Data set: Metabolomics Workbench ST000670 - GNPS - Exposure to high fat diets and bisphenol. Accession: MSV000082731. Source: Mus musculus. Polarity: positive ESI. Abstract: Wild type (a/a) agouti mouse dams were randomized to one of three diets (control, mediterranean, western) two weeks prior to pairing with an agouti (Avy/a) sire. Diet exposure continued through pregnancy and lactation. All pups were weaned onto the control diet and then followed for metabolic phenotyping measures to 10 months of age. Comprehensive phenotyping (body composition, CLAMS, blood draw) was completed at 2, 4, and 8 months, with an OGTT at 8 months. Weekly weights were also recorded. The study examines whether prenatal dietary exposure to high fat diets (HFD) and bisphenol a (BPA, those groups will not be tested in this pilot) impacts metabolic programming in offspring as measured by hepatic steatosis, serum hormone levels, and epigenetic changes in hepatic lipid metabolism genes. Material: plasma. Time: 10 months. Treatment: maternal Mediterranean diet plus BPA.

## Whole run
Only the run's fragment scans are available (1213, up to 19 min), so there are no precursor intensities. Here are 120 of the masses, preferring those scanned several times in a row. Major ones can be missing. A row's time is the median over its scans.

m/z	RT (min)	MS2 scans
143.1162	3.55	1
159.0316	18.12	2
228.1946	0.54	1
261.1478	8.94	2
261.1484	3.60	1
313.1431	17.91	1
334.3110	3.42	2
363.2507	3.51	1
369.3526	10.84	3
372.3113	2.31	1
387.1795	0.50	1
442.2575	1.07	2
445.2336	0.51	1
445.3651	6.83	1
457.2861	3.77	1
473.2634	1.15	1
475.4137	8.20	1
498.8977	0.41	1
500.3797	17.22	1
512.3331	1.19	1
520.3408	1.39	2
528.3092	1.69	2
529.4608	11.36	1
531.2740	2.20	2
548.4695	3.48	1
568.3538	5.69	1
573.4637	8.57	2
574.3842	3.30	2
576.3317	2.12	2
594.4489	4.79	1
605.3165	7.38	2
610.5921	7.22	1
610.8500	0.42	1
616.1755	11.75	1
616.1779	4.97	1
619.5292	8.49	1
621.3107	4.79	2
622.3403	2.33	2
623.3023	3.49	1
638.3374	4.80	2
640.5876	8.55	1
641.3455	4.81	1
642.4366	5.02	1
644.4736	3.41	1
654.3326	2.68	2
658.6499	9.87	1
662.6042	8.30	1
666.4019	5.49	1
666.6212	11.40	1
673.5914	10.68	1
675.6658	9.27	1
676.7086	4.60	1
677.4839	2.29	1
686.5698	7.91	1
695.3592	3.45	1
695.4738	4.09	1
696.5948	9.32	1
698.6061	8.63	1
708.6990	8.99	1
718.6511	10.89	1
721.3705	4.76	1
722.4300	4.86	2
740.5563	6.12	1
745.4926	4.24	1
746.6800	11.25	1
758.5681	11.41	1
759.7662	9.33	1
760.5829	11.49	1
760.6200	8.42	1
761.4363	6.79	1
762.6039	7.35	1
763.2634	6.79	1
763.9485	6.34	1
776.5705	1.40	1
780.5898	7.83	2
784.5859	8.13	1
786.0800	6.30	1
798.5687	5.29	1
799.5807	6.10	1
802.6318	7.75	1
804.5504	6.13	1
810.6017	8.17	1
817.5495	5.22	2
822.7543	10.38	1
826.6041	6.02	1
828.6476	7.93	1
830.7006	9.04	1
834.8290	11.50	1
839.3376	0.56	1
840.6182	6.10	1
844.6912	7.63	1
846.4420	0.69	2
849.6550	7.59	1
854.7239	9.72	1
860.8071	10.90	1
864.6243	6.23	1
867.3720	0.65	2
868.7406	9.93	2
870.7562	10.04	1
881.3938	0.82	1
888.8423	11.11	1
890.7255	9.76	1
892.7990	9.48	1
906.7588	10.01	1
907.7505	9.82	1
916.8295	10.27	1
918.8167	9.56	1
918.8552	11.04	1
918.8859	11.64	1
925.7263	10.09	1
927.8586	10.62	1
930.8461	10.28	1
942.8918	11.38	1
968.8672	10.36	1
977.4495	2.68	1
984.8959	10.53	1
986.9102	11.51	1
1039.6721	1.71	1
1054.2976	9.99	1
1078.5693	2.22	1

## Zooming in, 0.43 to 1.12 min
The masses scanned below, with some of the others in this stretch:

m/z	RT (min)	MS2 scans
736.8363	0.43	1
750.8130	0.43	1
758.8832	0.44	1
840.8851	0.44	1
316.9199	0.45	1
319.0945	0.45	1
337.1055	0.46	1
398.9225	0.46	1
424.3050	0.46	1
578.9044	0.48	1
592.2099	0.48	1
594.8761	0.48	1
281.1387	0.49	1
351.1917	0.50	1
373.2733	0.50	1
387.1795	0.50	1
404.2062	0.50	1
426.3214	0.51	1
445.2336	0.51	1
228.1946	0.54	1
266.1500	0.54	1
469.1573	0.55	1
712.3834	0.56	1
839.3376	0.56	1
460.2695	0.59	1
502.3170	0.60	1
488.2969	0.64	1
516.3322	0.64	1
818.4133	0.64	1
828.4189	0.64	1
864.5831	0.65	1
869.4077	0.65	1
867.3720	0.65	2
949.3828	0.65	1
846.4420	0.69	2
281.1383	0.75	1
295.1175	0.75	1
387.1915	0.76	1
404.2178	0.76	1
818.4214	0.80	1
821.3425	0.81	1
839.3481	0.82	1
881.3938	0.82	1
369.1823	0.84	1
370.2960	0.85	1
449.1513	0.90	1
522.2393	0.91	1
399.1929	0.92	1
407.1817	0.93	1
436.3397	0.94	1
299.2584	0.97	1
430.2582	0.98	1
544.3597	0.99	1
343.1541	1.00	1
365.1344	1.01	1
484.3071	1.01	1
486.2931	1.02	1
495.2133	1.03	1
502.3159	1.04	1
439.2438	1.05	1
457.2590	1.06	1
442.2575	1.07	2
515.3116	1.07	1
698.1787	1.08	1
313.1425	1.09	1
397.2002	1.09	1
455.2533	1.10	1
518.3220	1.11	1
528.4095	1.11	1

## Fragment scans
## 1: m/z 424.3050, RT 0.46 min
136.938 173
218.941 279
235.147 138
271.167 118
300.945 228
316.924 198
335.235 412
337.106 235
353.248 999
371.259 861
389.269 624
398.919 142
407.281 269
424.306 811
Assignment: The ion is C24H42NO5+. Likely class: Steroids and steroid derivatives.
Assigned peaks:
424.306: C24H42NO5+ precursor
407.281: C24H39O5+ (NH3 lost)
389.269: C24H37O4+ (H2O + NH3 lost)
371.259: C24H35O3+ (2 H2O + NH3 lost)
353.248: C24H33O2+
335.235: C24H31O+
Possible structures for C24H38O5 [M+NH4]+ (probability):
7-Ketodeoxycholic acid, CC(CCC(=O)O)C1CCC2C3C(=O)CC4CC(O)CCC4(C)C3CC(O)C12C: 28%
3beta,7alpha,12alpha-Trihydroxychol-5-en-24-oic Acid, CC(CCC(=O)O)C1CCC2C3C(O)C=C4CC(O)CCC4(C)C3CC(O)C12C: 8%
none of these: 64%

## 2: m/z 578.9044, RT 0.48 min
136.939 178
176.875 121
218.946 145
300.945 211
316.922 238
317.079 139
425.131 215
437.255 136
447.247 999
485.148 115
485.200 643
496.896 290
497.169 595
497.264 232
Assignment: Reads as inorganic or metal-containing ion. A better scan would help confirm this.

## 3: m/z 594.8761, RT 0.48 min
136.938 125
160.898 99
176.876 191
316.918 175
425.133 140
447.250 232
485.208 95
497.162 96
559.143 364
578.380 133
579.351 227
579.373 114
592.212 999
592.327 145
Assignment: Reads as inorganic or metal-containing ion. A better scan would help confirm this.

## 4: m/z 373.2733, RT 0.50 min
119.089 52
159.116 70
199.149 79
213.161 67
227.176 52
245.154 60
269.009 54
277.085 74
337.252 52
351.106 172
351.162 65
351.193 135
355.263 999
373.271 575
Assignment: C24H37O3+; most likely C24H36O3 as [M+H]+. No structure assigned. Likely class: Steroids and steroid derivatives.
Assigned peaks:
373.271: C24H37O3+ precursor
355.263: C24H35O2+ (H2O lost)
337.252: C24H33O+ (2 H2O lost)
245.154: C16H21O2+
199.149: C15H19+
159.116: C12H15+

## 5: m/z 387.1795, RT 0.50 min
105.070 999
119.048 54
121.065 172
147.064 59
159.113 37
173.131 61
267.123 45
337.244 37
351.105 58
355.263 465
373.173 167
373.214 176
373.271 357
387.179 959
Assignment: C22H27O6+; most likely C22H26O6 as [M+H]+. No structure assigned.
Assigned peaks:
387.179: C22H27O6+ precursor
267.123: C14H19O5+
173.131: C13H17+
147.064: C6H11O4+
121.065: C8H9O+
105.070: C8H9+
Possible structures for C22H26O6 [M+H]+ (probability):
Cc1ccc(C2OC3COC(c4ccc(C)cc4)OC3C(C(O)CO)O2)cc1: 33%
Cc1ccc(COC2OC3COC(c4ccc(C)cc4)OC3C(O)C2O)cc1: 10%
Cc1ccccc1C1OC2COC(c3ccccc3C)OC2C(C(O)CO)O1: 5%
Cc1ccc(C2OCC(C(O)C(O)C3COC(c4ccc(C)cc4)O3)O2)cc1: 4%
Cc1ccc(C2OCC(C3OC(c4ccc(C)cc4)OC3C(O)CO)O2)cc1: 4%
none of these: 44%

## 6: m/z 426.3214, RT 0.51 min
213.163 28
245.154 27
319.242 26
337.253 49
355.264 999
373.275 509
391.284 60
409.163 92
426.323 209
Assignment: cholic acid, C24H40O5, [M+NH4]+, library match (level 2). SMILES CC(CCC(=O)O)C1CCC2C3C(O)CC4CC(O)CCC4(C)C3CC(O)C12C. Compound class: Lipids and lipid-like molecules > Steroids and steroid derivatives.
Assigned peaks:
426.323: C24H44NO5+ precursor
391.284: C24H39O4+ (H2O + NH3 lost)
373.275: C24H37O3+ (2 H2O + NH3 lost)
355.264: C24H35O2+
337.253: C24H33O+
213.163: C16H21+

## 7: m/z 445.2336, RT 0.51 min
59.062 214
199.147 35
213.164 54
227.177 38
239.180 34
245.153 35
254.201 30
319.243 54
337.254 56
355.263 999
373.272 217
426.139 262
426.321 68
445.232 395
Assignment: The ion is C24H33N2O6+. This ion alone may not settle the call. Some main peaks are unassigned, so the spectrum may be mixed.

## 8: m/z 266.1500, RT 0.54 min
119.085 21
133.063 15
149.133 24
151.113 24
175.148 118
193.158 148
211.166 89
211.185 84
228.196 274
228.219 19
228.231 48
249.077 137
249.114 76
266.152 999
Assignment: Fragments with one fitting formula: 151.113 C10H15O+, 149.133 C11H17+.

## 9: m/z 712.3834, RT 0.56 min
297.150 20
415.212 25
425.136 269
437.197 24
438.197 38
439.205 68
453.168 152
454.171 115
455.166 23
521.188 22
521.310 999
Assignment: Formula candidates: C36H59NO11P+, score 0.09.

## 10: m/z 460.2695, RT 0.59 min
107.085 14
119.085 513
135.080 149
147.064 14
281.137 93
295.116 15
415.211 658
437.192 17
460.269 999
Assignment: Best ion formula, uncertain: C26H38NO6+.
Assigned peaks:
460.269: C26H38NO6+ precursor
415.211: C24H31O6+ (C2H7N lost)
281.137: C15H21O5+
135.080: C9H11O+
119.085: C9H11+

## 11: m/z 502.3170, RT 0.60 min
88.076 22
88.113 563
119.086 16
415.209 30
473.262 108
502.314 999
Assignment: Fragments with one fitting formula: 88.113 C5H14N+. Formula candidates: C29H44NO6+, score 0.30.

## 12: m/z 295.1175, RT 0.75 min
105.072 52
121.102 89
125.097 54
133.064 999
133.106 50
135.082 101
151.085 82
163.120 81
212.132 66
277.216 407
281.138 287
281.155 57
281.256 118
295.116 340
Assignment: Best ion formula, uncertain: C15H19O6+.
Assigned peaks:
295.116: C15H19O6+ precursor
133.064: C9H9O+
121.102: C9H13+

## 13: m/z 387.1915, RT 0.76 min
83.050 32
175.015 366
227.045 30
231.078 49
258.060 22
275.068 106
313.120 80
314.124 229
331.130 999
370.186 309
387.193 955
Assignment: Losses from the precursor: C4H8 to 331.130. Formula candidates: C21H27N2O5+, score 0.54. Top candidate: [M+H]+ of C21H26N2O5. If C21H27N2O5+: fragments: 331.130 C17H19N2O5+, 313.120 C17H17N2O4+, 275.068 C13H11N2O5+, 231.078 C12H11N2O3+. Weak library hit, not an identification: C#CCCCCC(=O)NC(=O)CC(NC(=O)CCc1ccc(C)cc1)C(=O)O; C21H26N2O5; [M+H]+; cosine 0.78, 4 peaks.

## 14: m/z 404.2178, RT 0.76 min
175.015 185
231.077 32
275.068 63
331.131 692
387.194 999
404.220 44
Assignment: Formula candidates: C21H30N3O5+, score 0.74. If C21H30N3O5+: fragments: 387.194 C21H27N2O5+, 331.131 C17H19N2O5+, 275.068 C13H11N2O5+.

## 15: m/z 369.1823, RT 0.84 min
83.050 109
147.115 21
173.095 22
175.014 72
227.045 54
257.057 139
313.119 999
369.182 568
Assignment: Best ion formula, uncertain: C21H25N2O4+.
Assigned peaks:
369.182: C21H25N2O4+ precursor
313.119: C17H17N2O4+ (C4H8 lost)
257.057: C13H9N2O4+
227.045: C12H7N2O3+
83.050: C5H7O+

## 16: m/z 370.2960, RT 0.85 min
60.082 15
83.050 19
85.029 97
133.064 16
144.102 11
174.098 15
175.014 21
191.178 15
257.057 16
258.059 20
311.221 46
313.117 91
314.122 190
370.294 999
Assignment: CAR 14:1, C21H39NO4, [M+H]+; acylcarnitine by its class-specific fragments.
Assigned peaks:
370.294: C21H40NO4+ precursor
311.221: C18H31O4+ (C3H9N lost)
144.102: C7H14NO2+
133.064: C9H9O+
85.029: C4H5O2+
83.050: C5H7O+
60.082: C3H10N+

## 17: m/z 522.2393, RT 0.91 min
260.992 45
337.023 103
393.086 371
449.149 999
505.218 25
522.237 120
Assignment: Formula candidates: C23H40NO10S+, score 0.16.

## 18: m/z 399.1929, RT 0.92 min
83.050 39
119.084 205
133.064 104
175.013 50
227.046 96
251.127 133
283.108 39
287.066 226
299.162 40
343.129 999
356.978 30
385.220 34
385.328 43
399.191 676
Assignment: Losses from the precursor: C4H8 to 343.129. Formula candidates: C22H27N2O5+, score 0.28.

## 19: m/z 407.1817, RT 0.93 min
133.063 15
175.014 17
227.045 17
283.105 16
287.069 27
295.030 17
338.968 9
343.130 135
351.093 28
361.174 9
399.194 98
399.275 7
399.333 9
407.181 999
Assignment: Best ion formula, uncertain: C23H28NaO5+. This ion alone may not settle the call.

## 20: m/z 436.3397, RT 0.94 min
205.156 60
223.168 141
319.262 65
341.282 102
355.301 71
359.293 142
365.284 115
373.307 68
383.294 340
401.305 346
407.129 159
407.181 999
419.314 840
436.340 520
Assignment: Best ion formula, uncertain: C26H46NO4+. A better scan would help confirm this.
Assigned peaks:
436.340: C26H46NO4+ precursor
419.314: C26H43O4+ (NH3 lost)
401.305: C26H41O3+ (H2O + NH3 lost)
383.294: C26H39O2+ (2 H2O + NH3 lost)
373.307: C25H41O2+ (CH5NO2 lost)
365.284: C26H37O+
359.293: C24H39O2+ (C2H7NO2 lost)
355.301: C25H39O+
341.282: C24H37O+
319.262: C21H35O2+
223.168: C14H23O2+

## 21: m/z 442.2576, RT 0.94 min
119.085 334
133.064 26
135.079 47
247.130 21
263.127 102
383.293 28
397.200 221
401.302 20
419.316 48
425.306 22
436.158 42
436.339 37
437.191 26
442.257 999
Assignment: Best ion formula, uncertain: C26H36NO5+.
Assigned peaks:
442.257: C26H36NO5+ precursor
397.200: C24H29O5+ (C2H7N lost)
263.127: C15H19O4+
135.079: C9H11O+
133.064: C9H9O+
119.085: C9H11+

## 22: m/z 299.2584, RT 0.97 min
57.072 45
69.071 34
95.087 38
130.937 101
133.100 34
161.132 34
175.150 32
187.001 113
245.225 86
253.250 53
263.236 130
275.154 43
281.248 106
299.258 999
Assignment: C18H35O3+; most likely C18H34O3 as [M+H]+. No structure assigned. Likely class: Fatty Acyls.
Assigned peaks:
299.258: C18H35O3+ precursor
281.248: C18H33O2+ (H2O lost)
263.236: C18H31O+ (2 H2O lost)
245.225: C18H29+ (3 H2O lost)
161.132: C12H17+
133.100: C10H13+
95.087: C7H11+
Possible structures for C18H34O3 [M+H]+ (probability):
10-Oxooctadecanoic acid, CCCCCCCCC(=O)CCCCCCCCC(=O)O: 16%
FA 18:1+1O, CCCCCCCCC1OC1CCCCCCCC(=O)O: 7%
9-Oxooctadecanoic acid, CCCCCCCCCC(=O)CCCCCCCC(=O)O: 4%
8-oxo-octadecanoic acid, CCCCCCCCCCC(=O)CCCCCCC(=O)O: 4%
none of these: 69%

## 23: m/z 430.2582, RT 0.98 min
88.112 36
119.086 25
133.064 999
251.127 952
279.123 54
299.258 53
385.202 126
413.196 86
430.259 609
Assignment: Formula candidates: C25H36NO5+, score 0.57. If C25H36NO5+: assigned product ions: 385.202 C23H29O5+, 279.123 C15H19O5+, 251.127 C14H19O4+, 133.064 C9H9O+.

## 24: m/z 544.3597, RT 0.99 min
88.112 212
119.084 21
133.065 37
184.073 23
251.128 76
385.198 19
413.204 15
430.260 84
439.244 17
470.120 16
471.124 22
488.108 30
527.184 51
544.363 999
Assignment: Fragments with one fitting formula: 88.112 C5H14N+.

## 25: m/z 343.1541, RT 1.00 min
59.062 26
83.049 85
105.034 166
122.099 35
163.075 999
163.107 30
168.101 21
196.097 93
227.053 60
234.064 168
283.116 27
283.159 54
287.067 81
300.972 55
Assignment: Best ion formula, uncertain: C20H23O5+. Likely class: Benzene and substituted derivatives. A better scan would help confirm this.
Assigned peaks:
163.075: C10H11O2+
105.034: C7H5O+
83.049: C5H7O+
Possible structures for C20H22O5 [M+H]+ (probability):
Di(propylene glycol) dibenzoate, CC(COCC(C)OC(=O)c1ccccc1)OC(=O)c1ccccc1: 17%
3-(3-benzoyloxypropoxy)propyl benzoate, O=C(OCCCOCCCOC(=O)c1ccccc1)c1ccccc1: 5%
2-(2-benzoyloxypropoxy)propyl benzoate, CC(COC(=O)c1ccccc1)OCC(C)OC(=O)c1ccccc1: 5%
2-(1-benzoyloxypropan-2-yloxy)propyl benzoate, CC(COC(=O)c1ccccc1)OC(C)COC(=O)c1ccccc1: 3%
none of these: 70%

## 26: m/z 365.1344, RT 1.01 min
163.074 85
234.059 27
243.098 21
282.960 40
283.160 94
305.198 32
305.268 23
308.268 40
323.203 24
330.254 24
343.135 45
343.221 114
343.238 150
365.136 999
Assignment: Best ion formula, uncertain: C20H22NaO5+. This ion alone may not settle the call.

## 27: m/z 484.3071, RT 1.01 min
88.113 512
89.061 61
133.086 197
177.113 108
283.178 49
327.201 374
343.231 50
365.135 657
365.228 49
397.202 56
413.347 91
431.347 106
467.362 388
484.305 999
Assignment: Fragments with one fitting formula: 88.113 C5H14N+.

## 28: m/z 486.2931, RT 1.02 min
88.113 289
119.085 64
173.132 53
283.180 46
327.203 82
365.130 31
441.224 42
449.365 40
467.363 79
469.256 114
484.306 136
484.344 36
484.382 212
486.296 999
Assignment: Fragments with one fitting formula: 173.132 C13H17+, 119.085 C9H11+, 88.113 C5H14N+.

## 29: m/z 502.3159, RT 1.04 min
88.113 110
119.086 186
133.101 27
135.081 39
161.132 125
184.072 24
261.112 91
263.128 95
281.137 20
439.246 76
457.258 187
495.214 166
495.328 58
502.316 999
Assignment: Losses from the precursor: C2H7N to 457.258. Fragments with one fitting formula: 161.132 C12H17+, 133.101 C10H13+, 119.086 C9H11+, 88.113 C5H14N+.

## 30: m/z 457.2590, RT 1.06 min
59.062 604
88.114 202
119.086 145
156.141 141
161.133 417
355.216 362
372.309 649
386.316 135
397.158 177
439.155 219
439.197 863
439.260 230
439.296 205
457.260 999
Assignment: Fragments with one fitting formula: 161.133 C12H17+, 119.086 C9H11+.

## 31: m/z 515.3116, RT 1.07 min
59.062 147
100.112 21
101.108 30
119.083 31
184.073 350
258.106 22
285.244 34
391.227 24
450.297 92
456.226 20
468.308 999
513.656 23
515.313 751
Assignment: Formula candidates: C29H43N2O6+, score 0.21.

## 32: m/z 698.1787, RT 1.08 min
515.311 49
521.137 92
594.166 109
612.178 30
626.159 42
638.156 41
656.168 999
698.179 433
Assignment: Losses from the precursor: C2H2O to 656.168. Formula candidates: C26H36NO21+, score 0.19.

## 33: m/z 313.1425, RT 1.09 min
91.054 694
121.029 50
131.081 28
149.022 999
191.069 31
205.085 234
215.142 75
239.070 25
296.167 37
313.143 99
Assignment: [M+H]+ of C19H20O4; probably Benzyl butyl phthalate, CCCCOC(=O)c1ccccc1C(=O)OCc1ccccc1 or a near isomer. Likely class: Benzene and substituted derivatives.
Assigned peaks:
313.143: C19H21O4+ precursor
215.142: C15H19O+ (C4H2O3 lost)
205.085: C12H13O3+
149.022: C8H5O3+
121.029: C7H5O2+
91.054: C7H7+
Possible structures for C19H20O4 [M+H]+ (probability):
Benzyl butyl phthalate, CCCCOC(=O)c1ccccc1C(=O)OCc1ccccc1: 45%
none of these: 55%

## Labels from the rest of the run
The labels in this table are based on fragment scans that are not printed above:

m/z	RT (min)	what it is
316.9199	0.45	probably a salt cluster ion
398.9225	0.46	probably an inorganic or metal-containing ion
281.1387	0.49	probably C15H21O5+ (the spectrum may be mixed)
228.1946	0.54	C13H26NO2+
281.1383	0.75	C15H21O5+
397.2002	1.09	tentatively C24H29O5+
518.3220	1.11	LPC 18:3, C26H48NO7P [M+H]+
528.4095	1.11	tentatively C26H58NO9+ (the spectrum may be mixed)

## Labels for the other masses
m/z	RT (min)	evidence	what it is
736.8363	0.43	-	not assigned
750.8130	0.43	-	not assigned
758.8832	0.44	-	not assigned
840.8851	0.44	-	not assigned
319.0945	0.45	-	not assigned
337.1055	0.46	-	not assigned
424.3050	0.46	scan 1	C24H42NO5+
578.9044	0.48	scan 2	probably an inorganic or metal-containing ion
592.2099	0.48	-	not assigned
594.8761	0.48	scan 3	probably an inorganic or metal-containing ion
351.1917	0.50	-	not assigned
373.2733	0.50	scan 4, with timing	probably [M+H-2H2O]+ of the molecule that gives 426.3214 (putatively cholic acid)
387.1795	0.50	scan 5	probably C22H26O6 [M+H]+
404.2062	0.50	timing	probably [M+NH4]+ of the molecule that gives 387.1795 (C22H26O6)
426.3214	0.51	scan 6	putatively cholic acid, C24H40O5 [M+NH4]+
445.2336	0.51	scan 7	probably C24H33N2O6+ (the spectrum may be mixed)
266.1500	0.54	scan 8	not assigned
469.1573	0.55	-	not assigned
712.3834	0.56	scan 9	not assigned
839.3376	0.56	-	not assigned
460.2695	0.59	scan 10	tentatively C26H38NO6+
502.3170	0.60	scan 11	not assigned
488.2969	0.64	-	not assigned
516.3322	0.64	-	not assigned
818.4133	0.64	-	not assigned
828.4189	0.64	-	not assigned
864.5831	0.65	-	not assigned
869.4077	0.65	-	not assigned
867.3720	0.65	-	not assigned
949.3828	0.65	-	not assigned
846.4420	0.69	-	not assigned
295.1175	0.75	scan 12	tentatively C15H19O6+
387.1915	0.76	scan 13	not assigned
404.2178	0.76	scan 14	not assigned
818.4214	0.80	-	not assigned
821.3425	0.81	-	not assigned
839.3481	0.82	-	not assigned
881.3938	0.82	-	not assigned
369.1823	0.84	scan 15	tentatively C21H25N2O4+
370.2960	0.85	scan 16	CAR 14:1, C21H39NO4 [M+H]+
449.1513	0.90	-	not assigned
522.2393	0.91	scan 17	not assigned
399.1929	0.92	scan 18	not assigned
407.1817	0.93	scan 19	tentatively C23H28NaO5+
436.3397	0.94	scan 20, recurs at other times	tentatively C26H46NO4+ (perhaps background, or a peak's tail)
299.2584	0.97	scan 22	probably C18H34O3 [M+H]+
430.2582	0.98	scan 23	not assigned
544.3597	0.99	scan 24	not assigned
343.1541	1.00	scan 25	tentatively C20H23O5+
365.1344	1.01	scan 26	tentatively C20H22NaO5+
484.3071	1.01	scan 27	not assigned
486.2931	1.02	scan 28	not assigned
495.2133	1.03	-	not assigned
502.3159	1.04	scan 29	not assigned
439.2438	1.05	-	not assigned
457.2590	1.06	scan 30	not assigned
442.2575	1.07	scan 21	tentatively C26H36NO5+
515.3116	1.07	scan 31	not assigned
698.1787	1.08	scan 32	not assigned
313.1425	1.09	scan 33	likely Benzyl butyl phthalate or an isomer, C19H20O4 [M+H]+, usually a lab contaminant
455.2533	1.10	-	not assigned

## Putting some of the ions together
- At 0.50 min, 2 masses probably come from one molecule, C22H26O6: 387.1795 [M+H]+ and 404.2062 [M+NH4]+.
- At 0.51 min, 2 masses probably come from one molecule, putatively cholic acid (C24H40O5): 426.3214 [M+NH4]+ and 373.2733 [M+H-2H2O]+.